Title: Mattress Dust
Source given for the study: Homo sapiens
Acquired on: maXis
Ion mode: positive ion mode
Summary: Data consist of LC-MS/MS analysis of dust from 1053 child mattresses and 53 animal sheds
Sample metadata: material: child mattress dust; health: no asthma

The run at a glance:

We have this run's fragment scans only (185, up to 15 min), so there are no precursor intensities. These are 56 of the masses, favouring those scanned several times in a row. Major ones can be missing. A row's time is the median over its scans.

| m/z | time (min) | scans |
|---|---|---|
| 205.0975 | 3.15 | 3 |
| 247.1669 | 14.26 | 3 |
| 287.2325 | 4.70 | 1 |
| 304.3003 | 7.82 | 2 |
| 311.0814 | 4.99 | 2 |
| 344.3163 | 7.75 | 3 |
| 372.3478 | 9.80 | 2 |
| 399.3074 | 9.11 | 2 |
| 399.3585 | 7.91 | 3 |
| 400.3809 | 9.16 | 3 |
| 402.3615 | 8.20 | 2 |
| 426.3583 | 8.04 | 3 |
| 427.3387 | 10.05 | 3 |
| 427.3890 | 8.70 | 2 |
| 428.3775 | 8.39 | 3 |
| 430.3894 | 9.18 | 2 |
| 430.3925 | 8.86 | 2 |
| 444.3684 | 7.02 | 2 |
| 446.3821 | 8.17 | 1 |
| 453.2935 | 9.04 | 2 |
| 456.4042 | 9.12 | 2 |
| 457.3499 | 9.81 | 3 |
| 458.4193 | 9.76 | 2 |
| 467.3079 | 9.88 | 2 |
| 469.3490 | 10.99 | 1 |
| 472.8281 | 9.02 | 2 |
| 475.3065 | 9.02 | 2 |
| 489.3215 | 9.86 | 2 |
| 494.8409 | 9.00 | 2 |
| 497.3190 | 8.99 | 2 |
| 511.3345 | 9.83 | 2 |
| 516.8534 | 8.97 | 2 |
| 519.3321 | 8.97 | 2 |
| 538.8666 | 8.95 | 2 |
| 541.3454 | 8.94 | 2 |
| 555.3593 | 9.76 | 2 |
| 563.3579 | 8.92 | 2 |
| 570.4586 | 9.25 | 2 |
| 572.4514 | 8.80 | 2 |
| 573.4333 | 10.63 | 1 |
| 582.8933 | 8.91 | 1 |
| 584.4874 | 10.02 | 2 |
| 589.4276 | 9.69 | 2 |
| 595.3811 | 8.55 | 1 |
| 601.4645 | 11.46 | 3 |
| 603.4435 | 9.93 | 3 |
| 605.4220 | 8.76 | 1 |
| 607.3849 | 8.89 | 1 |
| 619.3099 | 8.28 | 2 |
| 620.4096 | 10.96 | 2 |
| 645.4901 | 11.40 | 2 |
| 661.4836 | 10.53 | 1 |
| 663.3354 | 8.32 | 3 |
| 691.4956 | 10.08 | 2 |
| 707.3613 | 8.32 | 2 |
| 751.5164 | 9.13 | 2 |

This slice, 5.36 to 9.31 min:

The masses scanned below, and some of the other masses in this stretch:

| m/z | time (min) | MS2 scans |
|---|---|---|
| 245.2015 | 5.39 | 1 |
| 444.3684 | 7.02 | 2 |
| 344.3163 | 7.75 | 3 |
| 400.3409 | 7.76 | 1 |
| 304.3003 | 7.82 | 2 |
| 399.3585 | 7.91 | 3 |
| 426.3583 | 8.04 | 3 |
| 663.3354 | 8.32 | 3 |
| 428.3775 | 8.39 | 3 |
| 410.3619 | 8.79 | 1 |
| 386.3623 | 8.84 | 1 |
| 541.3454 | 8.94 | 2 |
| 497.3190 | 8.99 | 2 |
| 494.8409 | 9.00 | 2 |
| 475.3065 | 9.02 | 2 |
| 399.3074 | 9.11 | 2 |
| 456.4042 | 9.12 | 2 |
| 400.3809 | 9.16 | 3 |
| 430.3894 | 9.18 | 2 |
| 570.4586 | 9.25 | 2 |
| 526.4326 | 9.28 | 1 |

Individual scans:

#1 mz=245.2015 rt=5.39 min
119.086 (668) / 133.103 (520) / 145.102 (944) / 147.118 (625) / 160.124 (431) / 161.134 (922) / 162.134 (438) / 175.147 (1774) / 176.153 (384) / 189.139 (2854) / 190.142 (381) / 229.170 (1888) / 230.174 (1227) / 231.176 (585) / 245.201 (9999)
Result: C16H24N2, seen as [M+H]+; assigned to Xylometazoline, Cc1cc(C(C)(C)C)cc(C)c1CC1=NCCN1. Estimated probability 1.00. Class: Benzene and substituted derivatives.
Candidates for C16H24N2 [M+H]+, with the chance of each: Xylometazoline, Cc1cc(C(C)(C)C)cc(C)c1CC1=NCCN1 1.00; none of these 0.00
Peak assignments: 245.201 C16H25N2+ precursor; 229.170 C15H21N2+; 189.139 C12H17N2+ (piece *c1cc(C)c(CC2=NCCN2)c(C)c1); 175.147 C13H19+ (piece *Cc1c(C)cc(C(C)(C)C)cc1C); 161.134 C12H17+ (piece *c1c(C)cc(C(C)(C)C)cc1C); 147.118 C11H15+; 145.102 C11H13+; 119.086 C9H11+

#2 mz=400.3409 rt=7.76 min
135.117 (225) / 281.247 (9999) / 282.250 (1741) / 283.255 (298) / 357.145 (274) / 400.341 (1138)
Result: Ion C23H46NO4+, likely [M]+ of C23H46NO4; structure open. Estimated probability 0.96.
Candidates for C23H46NO4 [M]+, with the chance of each: CCCCCCC=CCCCCCCCC(=O)OCC[N+](C)(CCO)CCO 0.25; 2-[(3S)-3-acetyloxyhexadecanoyl]oxyethyl-trimethylazanium, CCCCCCCCCCCCCC(CC(=O)OCC[N+](C)(C)C)OC(C)=O 0.09; none of these 0.66
Peak assignments: 400.341 C23H46NO4+ precursor; 281.247 C18H33O2+

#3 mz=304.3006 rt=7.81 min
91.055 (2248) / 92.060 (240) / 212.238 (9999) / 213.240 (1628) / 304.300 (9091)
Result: Benzododecinium, CCCCCCCCCCCC[N+](C)(C)Cc1ccccc1 or a close isomer (C21H38N, [M]+). Estimated probability 0.97. Class: Benzene and substituted derivatives.
Peak assignments: 304.300 C21H38N+ precursor; 212.238 C14H30N+; 91.055 C7H7+

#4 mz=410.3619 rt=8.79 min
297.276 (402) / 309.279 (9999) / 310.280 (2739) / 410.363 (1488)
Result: Composition C25H48NO3+; not identified further. This ion alone may not settle the call. Estimated probability 0.91.
Peak assignments: 410.363 C25H48NO3+ precursor; 309.279 C20H37O2+; 297.276 C19H37O2+

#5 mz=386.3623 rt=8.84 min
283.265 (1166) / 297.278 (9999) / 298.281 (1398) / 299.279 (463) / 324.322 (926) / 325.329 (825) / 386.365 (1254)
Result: Composition C23H48NO3+; not identified further. Estimated probability 0.91. Class: Fatty Acyls.
Peak assignments: 386.365 C23H48NO3+ precursor; 297.278 C19H37O2+; 283.265 C18H35O2+

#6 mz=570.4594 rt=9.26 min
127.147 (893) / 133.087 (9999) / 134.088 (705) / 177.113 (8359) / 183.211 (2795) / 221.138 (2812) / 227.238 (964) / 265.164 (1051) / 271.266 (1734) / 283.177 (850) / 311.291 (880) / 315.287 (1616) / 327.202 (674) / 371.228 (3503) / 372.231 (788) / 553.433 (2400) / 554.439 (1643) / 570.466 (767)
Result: Ion C29H64NO9+, likely [M+NH4]+ of C29H60O9; structure open. Estimated probability 0.98. Class: Organooxygen compounds.
Candidates for C29H60O9 [M+NH4]+, with the chance of each: CCCCCCCCCCCCCOCCOCCOCCOCCOCCOCCOCCOCCO 0.28; CC(C)CCCCCCCCCCOCCOCCOCCOCCOCCOCCOCCOCCO 0.10; none of these 0.62
Peak assignments: 553.433 C29H61O9+; 371.228 C16H35O9+; 327.202 C14H31O8+; 311.291 C20H39O2+; 271.266 C17H35O2+; 265.164 C12H25O6+; 227.238 C15H31O+; 221.138 C10H21O5+; 183.211 C13H27+; 177.113 C8H17O4+; 133.087 C6H13O3+; 127.147 C9H19+

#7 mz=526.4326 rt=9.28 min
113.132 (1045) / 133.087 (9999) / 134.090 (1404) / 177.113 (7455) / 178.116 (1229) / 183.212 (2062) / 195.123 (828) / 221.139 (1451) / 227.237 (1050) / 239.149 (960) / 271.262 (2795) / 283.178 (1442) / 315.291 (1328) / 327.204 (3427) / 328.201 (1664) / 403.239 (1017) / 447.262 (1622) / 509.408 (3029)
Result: Ion C27H60NO8+, likely [M+NH4]+ of C27H56O8; structure open. Estimated probability 0.99. Class: Organooxygen compounds.
Candidates for C27H56O8 [M+NH4]+, with the chance of each: CCCCCCCCCCCCCOCCOCCOCCOCCOCCOCCOCCO 0.23; CC(C)CCCCCCCCCCOCCOCCOCCOCCOCCOCCOCCO 0.15; none of these 0.62
Peak assignments: 509.408 C27H57O8+; 327.204 C14H31O8+; 271.262 C17H35O2+; 239.149 C10H23O6+; 227.237 C15H31O+; 195.123 C8H19O5+; 183.212 C13H27+; 113.132 C8H17+

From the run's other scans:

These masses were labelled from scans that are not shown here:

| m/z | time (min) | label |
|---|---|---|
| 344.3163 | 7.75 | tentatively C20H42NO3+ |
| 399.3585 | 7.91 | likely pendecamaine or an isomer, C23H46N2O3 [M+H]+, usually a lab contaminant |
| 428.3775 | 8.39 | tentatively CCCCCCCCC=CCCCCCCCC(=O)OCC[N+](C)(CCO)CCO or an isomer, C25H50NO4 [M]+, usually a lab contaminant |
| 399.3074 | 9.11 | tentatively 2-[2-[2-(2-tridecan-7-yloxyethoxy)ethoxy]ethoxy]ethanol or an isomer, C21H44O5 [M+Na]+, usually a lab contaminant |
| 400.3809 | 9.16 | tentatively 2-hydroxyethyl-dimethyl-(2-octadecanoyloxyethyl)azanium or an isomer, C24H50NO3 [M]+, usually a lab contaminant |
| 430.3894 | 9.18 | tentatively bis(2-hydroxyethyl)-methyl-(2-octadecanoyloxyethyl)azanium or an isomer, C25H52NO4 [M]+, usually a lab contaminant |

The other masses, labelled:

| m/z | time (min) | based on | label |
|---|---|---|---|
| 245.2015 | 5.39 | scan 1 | Xylometazoline, C16H24N2 [M+H]+ |
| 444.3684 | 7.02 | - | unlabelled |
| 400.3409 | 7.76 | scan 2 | probably C23H46NO4 [M]+ |
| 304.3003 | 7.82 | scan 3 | Benzododecinium or an isomer, C21H38N [M]+, usually a lab contaminant |
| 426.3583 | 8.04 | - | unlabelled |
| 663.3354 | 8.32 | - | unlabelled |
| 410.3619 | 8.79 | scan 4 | probably C25H48NO3+ |
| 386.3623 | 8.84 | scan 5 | C23H48NO3+ |
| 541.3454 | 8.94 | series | probably a PEG-type polymer or detergent, one of a series with steps of C2H4O |
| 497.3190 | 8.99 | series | probably a PEG-type polymer or detergent, one of a series with steps of C2H4O |
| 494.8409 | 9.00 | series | probably a PEG-type polymer or detergent, one of a series with steps of C2H4O |
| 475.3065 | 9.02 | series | probably a PEG-type polymer or detergent, one of a series with steps of C2H4O |
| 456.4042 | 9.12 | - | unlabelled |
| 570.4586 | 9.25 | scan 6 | probably C29H60O9 [M+NH4]+ |
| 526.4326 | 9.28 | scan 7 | probably C27H56O8 [M+NH4]+ |